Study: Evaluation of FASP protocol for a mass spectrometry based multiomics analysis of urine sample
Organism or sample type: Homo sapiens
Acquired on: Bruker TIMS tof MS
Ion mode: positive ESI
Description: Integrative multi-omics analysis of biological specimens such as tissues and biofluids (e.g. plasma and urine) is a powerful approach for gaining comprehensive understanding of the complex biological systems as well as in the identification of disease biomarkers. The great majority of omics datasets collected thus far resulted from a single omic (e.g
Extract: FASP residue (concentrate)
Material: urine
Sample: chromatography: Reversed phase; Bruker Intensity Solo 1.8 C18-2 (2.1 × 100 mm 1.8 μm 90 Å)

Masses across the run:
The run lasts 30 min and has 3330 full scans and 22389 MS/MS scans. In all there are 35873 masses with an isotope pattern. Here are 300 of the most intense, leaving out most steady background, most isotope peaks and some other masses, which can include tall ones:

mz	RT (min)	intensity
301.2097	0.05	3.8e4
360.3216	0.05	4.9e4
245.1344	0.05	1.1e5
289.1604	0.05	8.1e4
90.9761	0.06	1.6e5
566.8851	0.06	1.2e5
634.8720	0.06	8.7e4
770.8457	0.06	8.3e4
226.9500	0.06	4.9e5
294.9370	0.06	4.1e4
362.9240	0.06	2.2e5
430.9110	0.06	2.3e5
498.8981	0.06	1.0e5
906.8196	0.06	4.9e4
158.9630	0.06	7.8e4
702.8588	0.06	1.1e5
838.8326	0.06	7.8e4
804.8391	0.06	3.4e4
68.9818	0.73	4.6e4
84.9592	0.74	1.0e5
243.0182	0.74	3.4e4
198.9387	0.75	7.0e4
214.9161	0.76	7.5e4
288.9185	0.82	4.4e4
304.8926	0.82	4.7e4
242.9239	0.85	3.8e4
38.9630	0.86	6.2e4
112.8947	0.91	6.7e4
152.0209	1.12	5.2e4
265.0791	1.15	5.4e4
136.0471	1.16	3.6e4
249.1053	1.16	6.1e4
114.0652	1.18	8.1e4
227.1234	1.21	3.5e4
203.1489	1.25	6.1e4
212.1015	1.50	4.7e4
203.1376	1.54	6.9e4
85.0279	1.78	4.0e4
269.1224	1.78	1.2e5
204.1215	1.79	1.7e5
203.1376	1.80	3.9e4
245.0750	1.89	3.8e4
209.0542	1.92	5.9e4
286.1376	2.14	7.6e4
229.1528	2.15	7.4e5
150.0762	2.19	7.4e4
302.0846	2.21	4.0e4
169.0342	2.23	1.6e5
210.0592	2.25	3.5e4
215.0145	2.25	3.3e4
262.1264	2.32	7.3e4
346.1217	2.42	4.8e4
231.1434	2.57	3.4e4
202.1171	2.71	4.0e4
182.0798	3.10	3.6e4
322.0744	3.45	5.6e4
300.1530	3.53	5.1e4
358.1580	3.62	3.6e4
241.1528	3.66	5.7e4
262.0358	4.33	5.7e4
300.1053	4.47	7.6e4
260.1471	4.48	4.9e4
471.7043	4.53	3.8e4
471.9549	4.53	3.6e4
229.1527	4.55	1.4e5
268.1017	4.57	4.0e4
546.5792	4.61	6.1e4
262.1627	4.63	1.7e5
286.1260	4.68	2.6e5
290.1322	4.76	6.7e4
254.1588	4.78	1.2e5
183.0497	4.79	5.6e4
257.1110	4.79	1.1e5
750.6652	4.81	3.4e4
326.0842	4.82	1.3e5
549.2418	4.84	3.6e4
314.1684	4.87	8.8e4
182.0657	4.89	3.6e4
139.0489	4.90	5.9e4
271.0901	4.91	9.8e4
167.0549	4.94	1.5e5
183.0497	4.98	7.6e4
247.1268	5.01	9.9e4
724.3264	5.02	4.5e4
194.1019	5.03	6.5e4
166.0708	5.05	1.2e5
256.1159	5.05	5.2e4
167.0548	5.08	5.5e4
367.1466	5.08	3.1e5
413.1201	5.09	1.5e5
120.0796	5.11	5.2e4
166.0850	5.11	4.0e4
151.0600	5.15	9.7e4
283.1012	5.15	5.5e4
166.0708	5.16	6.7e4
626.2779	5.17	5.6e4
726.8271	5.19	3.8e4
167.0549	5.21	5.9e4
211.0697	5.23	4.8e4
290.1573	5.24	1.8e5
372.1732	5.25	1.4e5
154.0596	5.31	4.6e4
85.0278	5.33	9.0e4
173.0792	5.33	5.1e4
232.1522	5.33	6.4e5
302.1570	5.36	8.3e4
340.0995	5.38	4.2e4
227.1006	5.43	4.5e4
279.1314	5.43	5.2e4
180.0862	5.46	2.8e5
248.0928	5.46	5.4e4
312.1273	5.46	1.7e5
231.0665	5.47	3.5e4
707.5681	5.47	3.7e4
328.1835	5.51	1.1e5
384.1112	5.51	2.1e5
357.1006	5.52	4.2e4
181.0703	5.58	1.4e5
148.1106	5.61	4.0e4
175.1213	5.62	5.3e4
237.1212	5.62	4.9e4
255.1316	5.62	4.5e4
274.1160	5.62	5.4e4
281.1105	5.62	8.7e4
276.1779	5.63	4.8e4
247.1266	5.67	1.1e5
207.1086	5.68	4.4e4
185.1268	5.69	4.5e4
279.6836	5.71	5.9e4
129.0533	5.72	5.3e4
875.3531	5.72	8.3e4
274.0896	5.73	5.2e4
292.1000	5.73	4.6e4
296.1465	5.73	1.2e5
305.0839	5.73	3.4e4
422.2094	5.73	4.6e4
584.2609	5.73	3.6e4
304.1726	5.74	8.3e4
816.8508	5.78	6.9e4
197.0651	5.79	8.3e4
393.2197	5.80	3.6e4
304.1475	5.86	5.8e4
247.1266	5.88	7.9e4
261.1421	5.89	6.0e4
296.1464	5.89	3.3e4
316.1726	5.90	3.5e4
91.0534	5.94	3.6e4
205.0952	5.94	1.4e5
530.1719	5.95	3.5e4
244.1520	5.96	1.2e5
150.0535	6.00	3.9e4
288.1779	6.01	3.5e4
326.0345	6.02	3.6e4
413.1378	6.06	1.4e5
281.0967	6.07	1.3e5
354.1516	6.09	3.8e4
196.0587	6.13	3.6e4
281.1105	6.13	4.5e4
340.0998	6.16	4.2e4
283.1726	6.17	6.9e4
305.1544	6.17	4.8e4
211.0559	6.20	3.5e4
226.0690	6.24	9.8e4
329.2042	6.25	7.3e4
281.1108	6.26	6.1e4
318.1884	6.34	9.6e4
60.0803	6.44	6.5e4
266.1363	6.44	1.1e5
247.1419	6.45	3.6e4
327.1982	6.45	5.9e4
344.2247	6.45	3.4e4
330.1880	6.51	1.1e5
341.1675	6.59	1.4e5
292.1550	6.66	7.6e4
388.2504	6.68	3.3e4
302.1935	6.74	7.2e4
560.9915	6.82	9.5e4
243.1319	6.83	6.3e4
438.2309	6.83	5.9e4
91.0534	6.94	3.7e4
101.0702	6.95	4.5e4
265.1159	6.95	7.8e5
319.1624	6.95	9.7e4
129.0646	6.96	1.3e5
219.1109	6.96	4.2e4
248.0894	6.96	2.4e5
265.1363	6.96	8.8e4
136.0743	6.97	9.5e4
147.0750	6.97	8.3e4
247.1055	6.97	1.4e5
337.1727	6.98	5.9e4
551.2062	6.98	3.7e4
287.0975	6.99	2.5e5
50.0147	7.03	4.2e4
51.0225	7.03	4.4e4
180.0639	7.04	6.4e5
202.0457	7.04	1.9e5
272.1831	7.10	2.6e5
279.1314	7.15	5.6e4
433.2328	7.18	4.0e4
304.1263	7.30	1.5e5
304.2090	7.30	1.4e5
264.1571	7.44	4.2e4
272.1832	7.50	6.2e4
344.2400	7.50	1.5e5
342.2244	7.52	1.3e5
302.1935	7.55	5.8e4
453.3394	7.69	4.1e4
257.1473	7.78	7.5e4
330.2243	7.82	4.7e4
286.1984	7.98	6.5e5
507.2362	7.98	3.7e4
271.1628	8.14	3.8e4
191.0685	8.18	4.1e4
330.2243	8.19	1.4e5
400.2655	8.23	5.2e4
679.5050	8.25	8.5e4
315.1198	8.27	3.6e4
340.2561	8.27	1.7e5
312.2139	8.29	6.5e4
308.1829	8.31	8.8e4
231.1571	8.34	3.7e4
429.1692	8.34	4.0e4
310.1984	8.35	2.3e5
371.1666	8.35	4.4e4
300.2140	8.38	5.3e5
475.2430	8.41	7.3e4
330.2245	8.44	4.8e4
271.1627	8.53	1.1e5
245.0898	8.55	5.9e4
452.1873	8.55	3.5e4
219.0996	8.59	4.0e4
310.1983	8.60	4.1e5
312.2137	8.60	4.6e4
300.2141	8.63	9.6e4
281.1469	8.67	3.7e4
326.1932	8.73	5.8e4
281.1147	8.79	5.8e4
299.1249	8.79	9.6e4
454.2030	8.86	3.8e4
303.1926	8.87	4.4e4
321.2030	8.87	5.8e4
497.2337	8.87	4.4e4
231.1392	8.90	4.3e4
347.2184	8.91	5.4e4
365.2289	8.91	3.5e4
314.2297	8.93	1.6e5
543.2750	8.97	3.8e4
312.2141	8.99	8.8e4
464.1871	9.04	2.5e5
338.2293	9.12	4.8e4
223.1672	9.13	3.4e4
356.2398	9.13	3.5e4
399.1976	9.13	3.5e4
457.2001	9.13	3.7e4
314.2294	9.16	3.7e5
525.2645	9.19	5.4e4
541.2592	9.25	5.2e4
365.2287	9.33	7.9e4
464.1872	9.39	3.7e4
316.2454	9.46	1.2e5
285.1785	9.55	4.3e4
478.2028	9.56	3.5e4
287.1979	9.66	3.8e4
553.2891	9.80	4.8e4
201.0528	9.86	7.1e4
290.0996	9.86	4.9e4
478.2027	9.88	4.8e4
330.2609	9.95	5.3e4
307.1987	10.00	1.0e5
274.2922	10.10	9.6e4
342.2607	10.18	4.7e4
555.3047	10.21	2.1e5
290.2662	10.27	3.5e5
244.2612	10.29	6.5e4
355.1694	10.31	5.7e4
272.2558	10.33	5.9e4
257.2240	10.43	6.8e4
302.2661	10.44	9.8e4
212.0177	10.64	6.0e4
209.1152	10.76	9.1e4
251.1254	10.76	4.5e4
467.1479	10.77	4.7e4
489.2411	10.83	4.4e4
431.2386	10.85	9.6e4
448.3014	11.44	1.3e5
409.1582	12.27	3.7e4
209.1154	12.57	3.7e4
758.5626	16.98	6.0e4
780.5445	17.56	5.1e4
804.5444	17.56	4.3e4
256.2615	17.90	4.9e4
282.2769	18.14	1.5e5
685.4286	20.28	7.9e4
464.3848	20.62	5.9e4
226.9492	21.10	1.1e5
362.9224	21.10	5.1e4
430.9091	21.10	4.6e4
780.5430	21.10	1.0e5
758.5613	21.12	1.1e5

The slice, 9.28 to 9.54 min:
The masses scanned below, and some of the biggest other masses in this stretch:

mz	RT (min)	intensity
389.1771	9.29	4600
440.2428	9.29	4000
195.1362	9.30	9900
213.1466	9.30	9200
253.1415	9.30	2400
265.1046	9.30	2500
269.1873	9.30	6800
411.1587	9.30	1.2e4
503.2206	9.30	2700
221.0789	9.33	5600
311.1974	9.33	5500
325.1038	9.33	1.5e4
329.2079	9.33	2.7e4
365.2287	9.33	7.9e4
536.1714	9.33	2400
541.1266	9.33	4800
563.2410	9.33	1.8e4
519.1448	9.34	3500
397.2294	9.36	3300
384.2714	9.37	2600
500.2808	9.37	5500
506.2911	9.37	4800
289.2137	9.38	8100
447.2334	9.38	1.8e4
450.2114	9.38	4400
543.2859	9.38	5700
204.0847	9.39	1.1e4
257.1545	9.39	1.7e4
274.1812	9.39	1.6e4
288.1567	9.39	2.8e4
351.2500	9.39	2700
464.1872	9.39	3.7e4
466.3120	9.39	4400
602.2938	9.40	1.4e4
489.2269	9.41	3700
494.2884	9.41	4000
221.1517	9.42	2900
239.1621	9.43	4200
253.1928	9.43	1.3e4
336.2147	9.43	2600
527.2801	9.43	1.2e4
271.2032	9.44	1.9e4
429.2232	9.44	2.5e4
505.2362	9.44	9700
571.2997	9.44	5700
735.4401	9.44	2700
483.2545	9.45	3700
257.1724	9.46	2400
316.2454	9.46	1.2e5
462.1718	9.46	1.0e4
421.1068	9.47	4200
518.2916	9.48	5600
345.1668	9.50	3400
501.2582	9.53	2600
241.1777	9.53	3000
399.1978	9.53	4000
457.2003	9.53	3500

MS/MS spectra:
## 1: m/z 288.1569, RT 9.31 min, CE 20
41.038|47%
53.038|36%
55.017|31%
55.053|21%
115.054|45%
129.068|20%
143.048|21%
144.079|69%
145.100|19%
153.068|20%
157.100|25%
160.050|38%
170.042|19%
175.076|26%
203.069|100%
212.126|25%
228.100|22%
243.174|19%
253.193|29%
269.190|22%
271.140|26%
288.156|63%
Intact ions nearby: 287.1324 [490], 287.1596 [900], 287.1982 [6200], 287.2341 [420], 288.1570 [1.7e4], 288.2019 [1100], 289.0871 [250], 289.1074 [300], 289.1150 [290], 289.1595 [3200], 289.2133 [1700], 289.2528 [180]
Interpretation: Ion formula C17H22NO3+; adduct and structure open.
Peak formulas, by exact mass: 288.156 C17H22NO3+ (precursor); 228.100 C14H14NO2+; 212.126 C11H18NO3+; 203.069 C12H11O3+; 157.100 C12H13+; 145.100 C11H13+; 144.079 C10H10N+; 143.048 C10H7O+; 129.068 C10H9+; 115.054 C9H7+; 55.017 C3H3O+; 53.038 C4H5+; 41.038 C3H5+

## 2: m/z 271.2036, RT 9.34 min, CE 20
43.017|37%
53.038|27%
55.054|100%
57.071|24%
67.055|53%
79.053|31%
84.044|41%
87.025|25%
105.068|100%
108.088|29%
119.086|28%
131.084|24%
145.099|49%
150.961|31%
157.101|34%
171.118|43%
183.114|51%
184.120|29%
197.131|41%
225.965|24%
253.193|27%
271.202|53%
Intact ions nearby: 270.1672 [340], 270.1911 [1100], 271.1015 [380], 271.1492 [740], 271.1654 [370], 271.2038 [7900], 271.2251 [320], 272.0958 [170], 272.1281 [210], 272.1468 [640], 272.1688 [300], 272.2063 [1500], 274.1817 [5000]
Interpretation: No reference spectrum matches. No confident formula. Fragments with one fitting formula: 157.101 C12H13+, 131.084 C10H11+, 55.054 C4H7+, 53.038 C4H5+, 43.017 C2H3O+.

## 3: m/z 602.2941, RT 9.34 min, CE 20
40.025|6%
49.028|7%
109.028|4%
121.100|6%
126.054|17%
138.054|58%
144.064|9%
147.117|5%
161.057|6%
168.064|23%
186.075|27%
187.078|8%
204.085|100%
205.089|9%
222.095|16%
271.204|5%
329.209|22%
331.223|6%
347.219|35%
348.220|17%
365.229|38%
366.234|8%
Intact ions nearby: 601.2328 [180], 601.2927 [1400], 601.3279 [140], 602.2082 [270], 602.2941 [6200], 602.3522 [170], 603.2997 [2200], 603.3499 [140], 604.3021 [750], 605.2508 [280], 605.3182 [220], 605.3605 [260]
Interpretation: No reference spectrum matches. No confident formula. Fragments with one fitting formula: 168.064 C8H10NO3+, 138.054 C7H8NO2+, 126.054 C6H8NO2+, 121.100 C9H13+.

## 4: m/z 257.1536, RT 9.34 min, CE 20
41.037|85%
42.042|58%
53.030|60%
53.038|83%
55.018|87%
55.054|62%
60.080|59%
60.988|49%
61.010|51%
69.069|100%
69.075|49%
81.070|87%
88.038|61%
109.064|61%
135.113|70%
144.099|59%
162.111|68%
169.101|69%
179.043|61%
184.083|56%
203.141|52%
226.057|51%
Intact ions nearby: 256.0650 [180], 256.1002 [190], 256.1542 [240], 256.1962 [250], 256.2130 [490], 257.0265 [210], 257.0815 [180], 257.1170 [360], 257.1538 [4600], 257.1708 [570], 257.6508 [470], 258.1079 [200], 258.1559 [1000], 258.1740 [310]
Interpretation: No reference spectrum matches. No confident formula. Fragments with one fitting formula: 109.064 C7H9O+, 81.070 C6H9+, 69.069 C5H9+, 60.080 C3H10N+, 55.054 C4H7+, 55.018 C3H3O+, 53.038 C4H5+.

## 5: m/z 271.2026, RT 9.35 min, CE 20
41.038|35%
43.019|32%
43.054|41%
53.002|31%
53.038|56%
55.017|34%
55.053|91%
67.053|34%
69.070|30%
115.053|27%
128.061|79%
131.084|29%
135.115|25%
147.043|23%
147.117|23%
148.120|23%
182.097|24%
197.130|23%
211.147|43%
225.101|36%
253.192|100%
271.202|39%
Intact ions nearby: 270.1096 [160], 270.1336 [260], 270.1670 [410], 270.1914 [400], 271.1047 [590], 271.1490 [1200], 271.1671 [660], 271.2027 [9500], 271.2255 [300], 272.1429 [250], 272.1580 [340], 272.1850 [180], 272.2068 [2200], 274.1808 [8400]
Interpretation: Likely formula C19H26O ([M+H]+, ion C19H27O+). This scan alone may not settle the call.
Peak formulas, by exact mass: 271.202 C19H27O+ (precursor); 211.147 C16H19+; 197.130 C15H17+; 131.084 C10H11+; 128.061 C10H8+•; 115.053 C9H7+; 69.070 C5H9+; 67.053 C5H7+; 55.053 C4H7+; 55.017 C3H3O+; 53.038 C4H5+; 53.002 C3HO+; 43.054 C3H7+; 41.038 C3H5+
Possible structures for C19H26O [M+H]+ (probability): CC12CCC3C(C=CC4=CCCCC43C)C1CCC2=O (0.12); CC1=CC2=CCC3C(CCC4(C)C(=O)CCC34)C2CC1 (0.04); something else (0.84)

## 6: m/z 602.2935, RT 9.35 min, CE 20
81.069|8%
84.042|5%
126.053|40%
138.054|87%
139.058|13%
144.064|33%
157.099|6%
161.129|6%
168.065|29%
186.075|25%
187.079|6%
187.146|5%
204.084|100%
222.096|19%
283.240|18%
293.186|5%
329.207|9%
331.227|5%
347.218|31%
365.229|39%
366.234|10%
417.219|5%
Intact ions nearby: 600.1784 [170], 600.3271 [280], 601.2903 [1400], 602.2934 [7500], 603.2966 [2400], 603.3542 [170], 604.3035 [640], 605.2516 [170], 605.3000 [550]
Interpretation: Best ion formula, uncertain: C29H48NO10S+.
Peak formulas, by exact mass: 365.229 C21H33O5+; 331.227 C18H35O3S+; 283.240 C21H31+; 222.096 C8H16NO6+; 187.146 C14H19+; 186.075 C8H12NO4+; 168.065 C8H10NO3+; 144.064 C6H10NO3+; 138.054 C7H8NO2+; 126.053 C6H8NO2+; 81.069 C6H9+

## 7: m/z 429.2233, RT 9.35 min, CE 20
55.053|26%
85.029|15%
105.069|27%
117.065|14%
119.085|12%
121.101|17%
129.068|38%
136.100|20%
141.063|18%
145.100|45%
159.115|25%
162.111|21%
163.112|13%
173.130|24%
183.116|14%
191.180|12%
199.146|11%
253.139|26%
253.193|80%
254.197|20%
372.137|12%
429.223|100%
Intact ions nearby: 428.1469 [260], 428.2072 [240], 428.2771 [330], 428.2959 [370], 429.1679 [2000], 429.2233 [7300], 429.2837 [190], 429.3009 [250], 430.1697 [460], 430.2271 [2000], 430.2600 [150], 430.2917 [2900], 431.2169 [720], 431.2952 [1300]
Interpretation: Best ion formula, uncertain: C25H33O6+.
Peak formulas, by exact mass: 429.223 C25H33O6+ (precursor); 253.193 C19H25+; 199.146 C15H19+; 183.116 C14H15+; 173.130 C13H17+; 159.115 C12H15+; 145.100 C11H13+; 129.068 C10H9+; 121.101 C9H13+; 119.085 C9H11+; 105.069 C8H9+; 55.053 C4H7+

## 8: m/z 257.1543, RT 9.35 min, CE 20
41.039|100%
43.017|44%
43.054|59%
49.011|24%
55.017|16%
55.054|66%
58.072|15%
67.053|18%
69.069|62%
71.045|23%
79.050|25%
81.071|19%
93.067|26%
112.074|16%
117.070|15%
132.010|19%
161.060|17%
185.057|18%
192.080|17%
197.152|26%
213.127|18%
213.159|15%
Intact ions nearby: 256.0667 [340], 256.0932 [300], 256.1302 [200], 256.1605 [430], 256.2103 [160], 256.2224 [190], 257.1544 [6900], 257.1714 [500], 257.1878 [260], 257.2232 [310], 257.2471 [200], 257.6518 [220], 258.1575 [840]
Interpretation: Best ion formula, uncertain: C14H25O2S+. Another ion of the same compound would help confirm this.
Peak formulas, by exact mass: 197.152 C12H21O2+; 117.070 C9H9+; 69.069 C5H9+; 67.053 C5H7+; 55.054 C4H7+; 55.017 C3H3O+; 43.054 C3H7+; 43.017 C2H3O+; 41.039 C3H5+

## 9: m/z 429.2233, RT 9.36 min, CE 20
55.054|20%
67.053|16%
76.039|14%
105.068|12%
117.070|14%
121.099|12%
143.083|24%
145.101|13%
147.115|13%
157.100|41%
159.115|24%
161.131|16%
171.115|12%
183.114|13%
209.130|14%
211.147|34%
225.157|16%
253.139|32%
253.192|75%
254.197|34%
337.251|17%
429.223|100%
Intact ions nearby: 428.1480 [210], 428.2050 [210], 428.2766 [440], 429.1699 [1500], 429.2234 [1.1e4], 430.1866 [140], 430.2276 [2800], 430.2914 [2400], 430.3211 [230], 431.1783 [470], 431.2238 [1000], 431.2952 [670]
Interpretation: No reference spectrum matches. No confident formula. Fragments with one fitting formula: 161.131 C12H17+, 159.115 C12H15+, 157.100 C12H13+, 76.039 C2H6NO2+.

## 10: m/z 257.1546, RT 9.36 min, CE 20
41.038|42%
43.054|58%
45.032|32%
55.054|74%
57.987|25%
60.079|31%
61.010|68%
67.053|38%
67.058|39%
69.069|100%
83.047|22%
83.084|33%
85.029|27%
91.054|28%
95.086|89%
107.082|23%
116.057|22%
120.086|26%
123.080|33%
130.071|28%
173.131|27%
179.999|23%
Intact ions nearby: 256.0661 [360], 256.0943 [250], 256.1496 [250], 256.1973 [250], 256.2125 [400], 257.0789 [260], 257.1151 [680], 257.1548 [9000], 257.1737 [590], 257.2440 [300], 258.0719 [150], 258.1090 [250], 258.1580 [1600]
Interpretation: Ion formula C14H25O2S+; adduct and structure open. Another ion of the same compound would help confirm this.
Peak formulas, by exact mass: 173.131 C13H17+; 123.080 C8H11O+; 95.086 C7H11+; 91.054 C7H7+; 69.069 C5H9+; 67.053 C5H7+; 61.010 C2H5S+; 55.054 C4H7+; 45.032 C2H5O+; 43.054 C3H7+; 41.038 C3H5+

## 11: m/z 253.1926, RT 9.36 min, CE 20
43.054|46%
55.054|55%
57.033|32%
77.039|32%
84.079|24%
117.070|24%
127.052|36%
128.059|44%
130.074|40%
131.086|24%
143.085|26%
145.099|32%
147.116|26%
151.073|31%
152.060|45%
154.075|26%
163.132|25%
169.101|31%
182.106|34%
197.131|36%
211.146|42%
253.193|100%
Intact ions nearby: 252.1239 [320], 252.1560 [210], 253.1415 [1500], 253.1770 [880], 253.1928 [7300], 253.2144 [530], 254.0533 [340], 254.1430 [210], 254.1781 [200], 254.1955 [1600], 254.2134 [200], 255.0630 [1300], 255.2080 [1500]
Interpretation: Elutes with scan 7, whose fragments include this mass, so it may be a piece formed before the scan. Without that clue: Ion formula C19H25+; adduct and structure open. Another ion of the same compound would help confirm this. Much of the strong signal is not assigned to this ion.

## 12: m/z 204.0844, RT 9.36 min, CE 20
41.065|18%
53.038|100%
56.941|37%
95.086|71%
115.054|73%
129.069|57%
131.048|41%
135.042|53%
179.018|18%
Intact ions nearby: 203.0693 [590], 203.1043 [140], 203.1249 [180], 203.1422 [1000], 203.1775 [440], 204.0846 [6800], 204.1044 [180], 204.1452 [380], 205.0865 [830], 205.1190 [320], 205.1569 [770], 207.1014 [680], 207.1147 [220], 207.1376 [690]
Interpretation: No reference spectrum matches. No confident formula. Fragments with one fitting formula: 129.069 C10H9+, 115.054 C9H7+, 53.038 C4H5+.

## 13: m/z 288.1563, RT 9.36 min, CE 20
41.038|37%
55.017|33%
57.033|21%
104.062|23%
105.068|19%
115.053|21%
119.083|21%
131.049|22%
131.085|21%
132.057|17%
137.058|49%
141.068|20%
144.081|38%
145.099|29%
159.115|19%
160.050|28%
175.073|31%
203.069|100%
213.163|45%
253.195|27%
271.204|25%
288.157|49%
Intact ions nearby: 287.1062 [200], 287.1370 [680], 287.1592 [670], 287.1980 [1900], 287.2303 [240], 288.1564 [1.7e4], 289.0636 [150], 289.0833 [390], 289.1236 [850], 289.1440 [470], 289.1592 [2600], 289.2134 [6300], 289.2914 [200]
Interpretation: Best ion formula, uncertain: C17H22NO3+.
Peak formulas, by exact mass: 288.157 C17H22NO3+ (precursor); 213.163 C16H21+; 203.069 C12H11O3+; 175.073 C11H11O2+; 160.050 C10H8O2+•; 159.115 C12H15+; 144.081 C10H10N+; 141.068 C11H9+; 137.058 C8H9O2+; 131.085 C10H11+; 131.049 C9H7O+; 115.053 C9H7+; 105.068 C8H9+; 104.062 C8H8+•; 57.033 C3H5O+; 55.017 C3H3O+; 41.038 C3H5+
Possible structures for C17H21NO3 [M+H]+ (probability): 4-ethyl-7-hydroxy-8-(piperidin-1-ylmethyl)-2H-chromen-2-one, CCc1cc(=O)oc2c(CN3CCCCC3)c(O)ccc12 (0.10); something else (0.90)

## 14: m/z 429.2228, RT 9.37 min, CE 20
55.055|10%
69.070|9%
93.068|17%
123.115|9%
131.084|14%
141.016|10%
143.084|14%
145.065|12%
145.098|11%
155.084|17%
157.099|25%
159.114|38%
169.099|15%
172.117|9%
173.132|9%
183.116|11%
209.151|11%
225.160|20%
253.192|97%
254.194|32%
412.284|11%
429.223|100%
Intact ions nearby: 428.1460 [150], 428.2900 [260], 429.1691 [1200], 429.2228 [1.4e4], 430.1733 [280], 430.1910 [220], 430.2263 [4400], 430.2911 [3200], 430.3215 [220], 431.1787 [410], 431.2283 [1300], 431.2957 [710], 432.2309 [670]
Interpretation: Best ion formula, uncertain: C25H33O6+. Much of the strong signal is not assigned to this ion.

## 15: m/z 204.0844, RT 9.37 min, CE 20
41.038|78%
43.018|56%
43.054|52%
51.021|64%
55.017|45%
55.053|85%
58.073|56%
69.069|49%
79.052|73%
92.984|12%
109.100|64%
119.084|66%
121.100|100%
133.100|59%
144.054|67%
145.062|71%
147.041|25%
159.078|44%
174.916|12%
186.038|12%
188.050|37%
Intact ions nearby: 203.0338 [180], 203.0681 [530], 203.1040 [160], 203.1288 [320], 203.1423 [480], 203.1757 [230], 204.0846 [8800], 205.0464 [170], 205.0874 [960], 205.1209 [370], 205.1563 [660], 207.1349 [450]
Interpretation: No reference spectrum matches. No confident formula. Fragments with one fitting formula: 69.069 C5H9+, 43.054 C3H7+, 41.038 C3H5+.

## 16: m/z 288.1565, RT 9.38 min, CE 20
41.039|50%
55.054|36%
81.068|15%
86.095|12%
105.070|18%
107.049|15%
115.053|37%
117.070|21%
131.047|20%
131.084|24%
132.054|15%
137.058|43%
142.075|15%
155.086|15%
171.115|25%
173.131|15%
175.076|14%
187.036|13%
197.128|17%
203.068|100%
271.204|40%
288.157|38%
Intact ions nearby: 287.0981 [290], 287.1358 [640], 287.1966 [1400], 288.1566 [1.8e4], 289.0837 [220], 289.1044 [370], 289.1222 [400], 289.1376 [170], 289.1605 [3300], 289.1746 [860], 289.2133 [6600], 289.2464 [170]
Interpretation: Ion formula C17H22NO3+; adduct and structure open.
Peak formulas, by exact mass: 288.157 C17H22NO3+ (precursor); 203.068 C12H11O3+; 173.131 C13H17+; 171.115 C13H15+; 137.058 C8H9O2+; 131.084 C10H11+; 117.070 C9H9+; 115.053 C9H7+; 107.049 C7H7O+; 105.070 C8H9+; 55.054 C4H7+; 41.039 C3H5+

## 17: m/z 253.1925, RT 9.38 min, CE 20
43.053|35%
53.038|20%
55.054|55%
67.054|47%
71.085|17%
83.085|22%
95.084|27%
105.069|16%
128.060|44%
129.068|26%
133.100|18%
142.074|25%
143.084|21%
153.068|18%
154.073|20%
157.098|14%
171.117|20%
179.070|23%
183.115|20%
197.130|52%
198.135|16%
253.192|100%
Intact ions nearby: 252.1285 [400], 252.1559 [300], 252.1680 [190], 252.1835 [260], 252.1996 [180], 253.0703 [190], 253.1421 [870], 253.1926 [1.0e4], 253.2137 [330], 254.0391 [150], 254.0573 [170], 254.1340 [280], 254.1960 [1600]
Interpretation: Elutes with scan 7, which has this ion among its fragments, so it may be a piece formed before the scan. From this scan alone: Best ion formula, uncertain: C19H25+.

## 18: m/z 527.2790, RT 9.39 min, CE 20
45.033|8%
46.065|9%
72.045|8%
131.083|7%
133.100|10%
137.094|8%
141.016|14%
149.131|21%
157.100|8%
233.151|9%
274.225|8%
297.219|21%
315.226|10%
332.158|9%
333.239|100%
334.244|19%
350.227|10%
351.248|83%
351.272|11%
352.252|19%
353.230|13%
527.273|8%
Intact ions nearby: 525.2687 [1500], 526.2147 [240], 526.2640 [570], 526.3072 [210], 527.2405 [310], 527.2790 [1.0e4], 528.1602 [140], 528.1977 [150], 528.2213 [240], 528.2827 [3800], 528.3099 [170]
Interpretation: Best ion formula, uncertain: C27H43O10+. This scan alone may not settle the call. Much of the strong signal is not assigned to this ion.

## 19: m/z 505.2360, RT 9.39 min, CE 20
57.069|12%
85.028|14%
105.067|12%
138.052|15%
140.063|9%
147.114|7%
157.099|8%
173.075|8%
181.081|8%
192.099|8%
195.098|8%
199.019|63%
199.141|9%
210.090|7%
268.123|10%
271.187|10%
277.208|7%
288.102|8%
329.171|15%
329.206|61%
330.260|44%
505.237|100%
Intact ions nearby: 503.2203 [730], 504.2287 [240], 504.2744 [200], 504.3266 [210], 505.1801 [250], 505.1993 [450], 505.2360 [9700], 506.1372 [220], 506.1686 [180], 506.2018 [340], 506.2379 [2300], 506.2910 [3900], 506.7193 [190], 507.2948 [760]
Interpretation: Best ion formula, uncertain: C25H38NaO9+.
Peak formulas, by exact mass: 505.237 C25H38NaO9+ (precursor); 329.206 C19H30NaO3+; 329.171 C20H25O4+; 271.187 C13H28NaO4+; 268.123 C21H16+•; 199.019 C6H8NaO6+; 195.098 C9H16NaO3+; 157.099 C12H13+; 85.028 C4H5O2+; 57.069 C4H9+
Possible structures for C25H38O9 [M+Na]+ (probability): 11-beta-hydroxyandrosterone-3-glucuronide, CC12CC(O)C3C(CCC4CC(OC5OC(C(=O)O)C(O)C(O)C5O)CCC43C)C1CCC2=O (0.10); something else (0.90)

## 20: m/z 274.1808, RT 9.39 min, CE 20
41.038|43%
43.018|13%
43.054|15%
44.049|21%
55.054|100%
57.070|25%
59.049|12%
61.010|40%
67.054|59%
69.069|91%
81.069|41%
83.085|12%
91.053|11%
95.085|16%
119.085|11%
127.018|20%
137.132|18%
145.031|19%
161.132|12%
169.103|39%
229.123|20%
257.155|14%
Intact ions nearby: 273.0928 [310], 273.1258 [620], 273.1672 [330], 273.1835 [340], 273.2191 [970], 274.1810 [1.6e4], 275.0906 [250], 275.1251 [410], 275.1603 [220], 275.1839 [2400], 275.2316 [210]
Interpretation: Likely formula C14H27NO2S ([M+H]+, ion C14H28NO2S+).
Peak formulas, by exact mass: 257.155 C14H25O2S+; 169.103 C10H17S+; 161.132 C12H17+; 145.031 C6H9O2S+; 137.132 C10H17+; 119.085 C9H11+; 95.085 C7H11+; 91.053 C7H7+; 83.085 C6H11+; 81.069 C6H9+; 69.069 C5H9+; 67.054 C5H7+; 61.010 C2H5S+; 59.049 C3H7O+; 57.070 C4H9+; 55.054 C4H7+; 44.049 C2H6N+; 43.054 C3H7+; 43.018 C2H3O+; 41.038 C3H5+

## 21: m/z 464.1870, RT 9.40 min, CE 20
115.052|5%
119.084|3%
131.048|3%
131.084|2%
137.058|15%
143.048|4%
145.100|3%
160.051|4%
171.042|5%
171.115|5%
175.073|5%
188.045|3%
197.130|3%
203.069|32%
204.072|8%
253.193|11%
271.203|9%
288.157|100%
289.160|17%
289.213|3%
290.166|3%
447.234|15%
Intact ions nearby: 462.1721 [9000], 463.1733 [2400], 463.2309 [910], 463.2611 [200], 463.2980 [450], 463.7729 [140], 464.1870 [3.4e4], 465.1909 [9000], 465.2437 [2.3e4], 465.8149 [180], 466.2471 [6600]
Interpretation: Likely formula C23H29NO9 ([M+H]+, ion C23H30NO9+).
Peak formulas, by exact mass: 288.157 C17H22NO3+; 271.203 C19H27O+; 253.193 C19H25+; 203.069 C12H11O3+; 171.115 C13H15+; 143.048 C10H7O+; 137.058 C8H9O2+
Possible structures for C23H29NO9 [M+H]+ (probability): COc1cc(C=CC=CC(=O)N2CCCCC2)ccc1OC1OC(C(=O)O)C(O)C(O)C1O (in silico) (0.20); something else (0.80)

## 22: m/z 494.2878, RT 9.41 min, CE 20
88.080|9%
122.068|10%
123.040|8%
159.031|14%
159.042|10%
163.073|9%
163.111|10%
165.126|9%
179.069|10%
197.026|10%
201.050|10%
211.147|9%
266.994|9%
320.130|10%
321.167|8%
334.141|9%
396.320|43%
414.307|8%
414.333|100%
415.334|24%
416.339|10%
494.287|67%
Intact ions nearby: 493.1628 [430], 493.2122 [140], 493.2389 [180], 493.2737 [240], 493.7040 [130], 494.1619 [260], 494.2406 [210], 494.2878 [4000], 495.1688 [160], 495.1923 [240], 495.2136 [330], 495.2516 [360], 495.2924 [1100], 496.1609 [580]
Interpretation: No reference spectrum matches. Tentative formulas, best first: C27H44NO5S+ 0.10. Neutral losses: SO3 to 414.333. Fragments with one fitting formula: 165.126 C11H17O+.

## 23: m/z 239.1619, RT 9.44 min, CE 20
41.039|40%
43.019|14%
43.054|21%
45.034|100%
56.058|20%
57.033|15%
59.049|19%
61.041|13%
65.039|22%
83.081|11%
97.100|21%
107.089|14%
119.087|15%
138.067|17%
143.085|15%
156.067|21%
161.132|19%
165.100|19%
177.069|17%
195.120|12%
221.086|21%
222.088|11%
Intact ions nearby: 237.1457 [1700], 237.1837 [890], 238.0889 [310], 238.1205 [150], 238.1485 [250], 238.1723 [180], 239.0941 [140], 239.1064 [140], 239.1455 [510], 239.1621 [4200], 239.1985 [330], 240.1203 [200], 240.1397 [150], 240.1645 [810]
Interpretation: Ion formula C14H23O3+; adduct and structure open.
Peak formulas, by exact mass: 161.132 C12H17+; 138.067 C8H10O2+•; 97.100 C7H13+; 65.039 C5H5+; 59.049 C3H7O+; 57.033 C3H5O+; 45.034 C2H5O+; 43.054 C3H7+; 41.039 C3H5+

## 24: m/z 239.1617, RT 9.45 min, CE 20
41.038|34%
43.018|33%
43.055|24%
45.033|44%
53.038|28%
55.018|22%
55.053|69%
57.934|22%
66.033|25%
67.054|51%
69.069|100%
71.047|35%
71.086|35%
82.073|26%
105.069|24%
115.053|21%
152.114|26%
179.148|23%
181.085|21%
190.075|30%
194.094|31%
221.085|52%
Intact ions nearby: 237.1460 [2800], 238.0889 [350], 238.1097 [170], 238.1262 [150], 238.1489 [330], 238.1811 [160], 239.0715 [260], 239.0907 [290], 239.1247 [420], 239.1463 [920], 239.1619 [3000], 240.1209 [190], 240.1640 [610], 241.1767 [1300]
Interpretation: Ion formula C14H23O3+; adduct and structure open.
Peak formulas, by exact mass: 181.085 C10H13O3+; 115.053 C9H7+; 105.069 C8H9+; 69.069 C5H9+; 67.054 C5H7+; 55.053 C4H7+; 55.018 C3H3O+; 53.038 C4H5+; 45.033 C2H5O+; 43.055 C3H7+; 43.018 C2H3O+; 41.038 C3H5+

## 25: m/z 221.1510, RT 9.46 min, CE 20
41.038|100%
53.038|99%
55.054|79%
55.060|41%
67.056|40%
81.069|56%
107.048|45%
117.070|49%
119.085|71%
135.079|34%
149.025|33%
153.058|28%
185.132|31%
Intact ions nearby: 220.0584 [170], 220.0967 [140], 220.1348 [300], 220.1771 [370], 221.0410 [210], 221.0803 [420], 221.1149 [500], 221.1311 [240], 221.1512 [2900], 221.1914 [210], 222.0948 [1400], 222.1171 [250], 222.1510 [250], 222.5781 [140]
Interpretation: Best ion formula, uncertain: C14H21O2+.
Peak formulas, by exact mass: 185.132 C14H17+; 135.079 C9H11O+; 119.085 C9H11+; 117.070 C9H9+; 107.048 C7H7O+; 81.069 C6H9+; 55.054 C4H7+; 53.038 C4H5+; 41.038 C3H5+

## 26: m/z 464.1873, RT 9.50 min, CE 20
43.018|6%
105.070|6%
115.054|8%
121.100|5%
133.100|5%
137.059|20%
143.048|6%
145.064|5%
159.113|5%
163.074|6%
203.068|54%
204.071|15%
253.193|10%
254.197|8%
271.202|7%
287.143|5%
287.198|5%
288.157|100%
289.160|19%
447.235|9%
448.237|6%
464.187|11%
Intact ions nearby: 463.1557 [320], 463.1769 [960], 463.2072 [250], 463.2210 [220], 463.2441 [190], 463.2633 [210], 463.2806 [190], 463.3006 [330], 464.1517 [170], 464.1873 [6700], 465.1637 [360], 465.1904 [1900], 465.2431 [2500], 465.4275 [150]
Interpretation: Likely formula C23H29NO9 ([M+H]+, ion C23H30NO9+). Likely class: Organooxygen compounds.
Peak formulas, by exact mass: 464.187 C23H30NO9+ (precursor); 288.157 C17H22NO3+; 287.198 C19H27O2+; 253.193 C19H25+; 203.068 C12H11O3+; 163.074 C10H11O2+; 145.064 C10H9O+; 143.048 C10H7O+; 137.059 C8H9O2+; 133.100 C10H13+; 121.100 C9H13+; 115.054 C9H7+; 105.070 C8H9+; 43.018 C2H3O+
Possible structures for C23H29NO9 [M+H]+ (probability): COc1cc(C=CC=CC(=O)N2CCCCC2)ccc1OC1OC(C(=O)O)C(O)C(O)C1O (in silico) (0.19); something else (0.81)

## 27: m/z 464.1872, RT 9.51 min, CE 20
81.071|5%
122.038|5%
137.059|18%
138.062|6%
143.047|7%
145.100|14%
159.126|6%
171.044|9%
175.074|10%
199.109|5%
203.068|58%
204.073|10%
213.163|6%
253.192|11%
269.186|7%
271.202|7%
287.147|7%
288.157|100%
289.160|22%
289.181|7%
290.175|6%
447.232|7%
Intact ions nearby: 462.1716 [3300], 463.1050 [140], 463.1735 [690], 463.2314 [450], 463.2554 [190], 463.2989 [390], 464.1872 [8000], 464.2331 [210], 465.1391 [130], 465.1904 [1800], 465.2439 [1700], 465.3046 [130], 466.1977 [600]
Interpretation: Likely formula C23H29NO9 ([M+H]+, ion C23H30NO9+). Likely class: Organooxygen compounds.
Peak formulas, by exact mass: 288.157 C17H22NO3+; 287.147 C14H23O6+; 253.192 C19H25+; 203.068 C12H11O3+; 199.109 C14H15O+; 175.074 C11H11O2+; 171.044 C11H7O2+; 145.100 C11H13+; 137.059 C8H9O2+
Possible structures for C23H29NO9 [M+H]+ (probability): COc1cc(C=CC=CC(=O)N2CCCCC2)ccc1OC1OC(C(=O)O)C(O)C(O)C1O (in silico) (0.19); something else (0.81)

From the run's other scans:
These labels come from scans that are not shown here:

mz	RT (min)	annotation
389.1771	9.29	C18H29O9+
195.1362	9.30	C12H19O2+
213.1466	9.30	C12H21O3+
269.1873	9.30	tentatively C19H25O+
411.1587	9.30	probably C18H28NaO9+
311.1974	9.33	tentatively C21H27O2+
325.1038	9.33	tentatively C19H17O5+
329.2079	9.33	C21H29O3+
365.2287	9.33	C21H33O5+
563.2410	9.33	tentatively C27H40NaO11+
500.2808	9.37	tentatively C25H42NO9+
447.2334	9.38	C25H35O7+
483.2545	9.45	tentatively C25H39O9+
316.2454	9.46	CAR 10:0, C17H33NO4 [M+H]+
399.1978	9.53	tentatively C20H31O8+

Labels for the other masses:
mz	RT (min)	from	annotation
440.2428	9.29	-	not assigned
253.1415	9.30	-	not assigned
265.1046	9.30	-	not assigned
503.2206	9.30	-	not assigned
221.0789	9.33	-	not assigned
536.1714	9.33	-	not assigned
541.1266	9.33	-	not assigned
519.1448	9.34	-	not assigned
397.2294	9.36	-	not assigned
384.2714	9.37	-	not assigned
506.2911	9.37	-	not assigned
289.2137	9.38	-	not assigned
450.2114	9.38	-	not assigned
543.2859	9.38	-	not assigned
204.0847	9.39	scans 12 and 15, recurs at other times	not assigned (perhaps background, or a peak's tail)
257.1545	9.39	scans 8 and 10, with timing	probably [M+H-NH3]+ of the molecule that gives 274.1812 (C14H27NO2S)
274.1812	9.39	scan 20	probably C14H27NO2S [M+H]+
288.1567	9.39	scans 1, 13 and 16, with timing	C17H22NO3+, probably an in-source fragment of the molecule that gives 464.1872 (C23H29NO9)
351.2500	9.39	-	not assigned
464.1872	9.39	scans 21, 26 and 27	probably C23H29NO9 [M+H]+
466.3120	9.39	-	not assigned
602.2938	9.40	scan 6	tentatively C29H48NO10S+
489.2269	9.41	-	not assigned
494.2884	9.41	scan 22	not assigned
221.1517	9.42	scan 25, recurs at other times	tentatively C14H21O2+ (perhaps background, or a peak's tail)
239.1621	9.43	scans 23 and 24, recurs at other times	C14H23O3+ (perhaps background, or a peak's tail)
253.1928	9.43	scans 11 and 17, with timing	C19H25+, probably an in-source fragment of the molecule that gives 464.1872 (C23H29NO9)
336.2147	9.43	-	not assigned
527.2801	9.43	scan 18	tentatively C27H43O10+ (the spectrum may be mixed)
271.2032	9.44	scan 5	probably C19H26O [M+H]+
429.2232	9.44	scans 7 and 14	tentatively C25H33O6+
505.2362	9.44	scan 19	tentatively C25H38NaO9+
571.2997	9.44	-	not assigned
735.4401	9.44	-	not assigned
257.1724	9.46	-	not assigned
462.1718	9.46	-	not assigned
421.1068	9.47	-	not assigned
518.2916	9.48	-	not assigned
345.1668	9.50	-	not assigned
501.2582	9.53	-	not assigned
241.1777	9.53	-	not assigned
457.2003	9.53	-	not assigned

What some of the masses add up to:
- At 9.39 min, 3 masses probably come from one molecule, C23H29NO9: 464.1872 [M+H]+, 253.1928 fragment and 288.1567 fragment.
- At 9.39 min, 2 masses probably come from one molecule, C14H27NO2S: 274.1812 [M+H]+ and 257.1545 [M+H-NH3]+.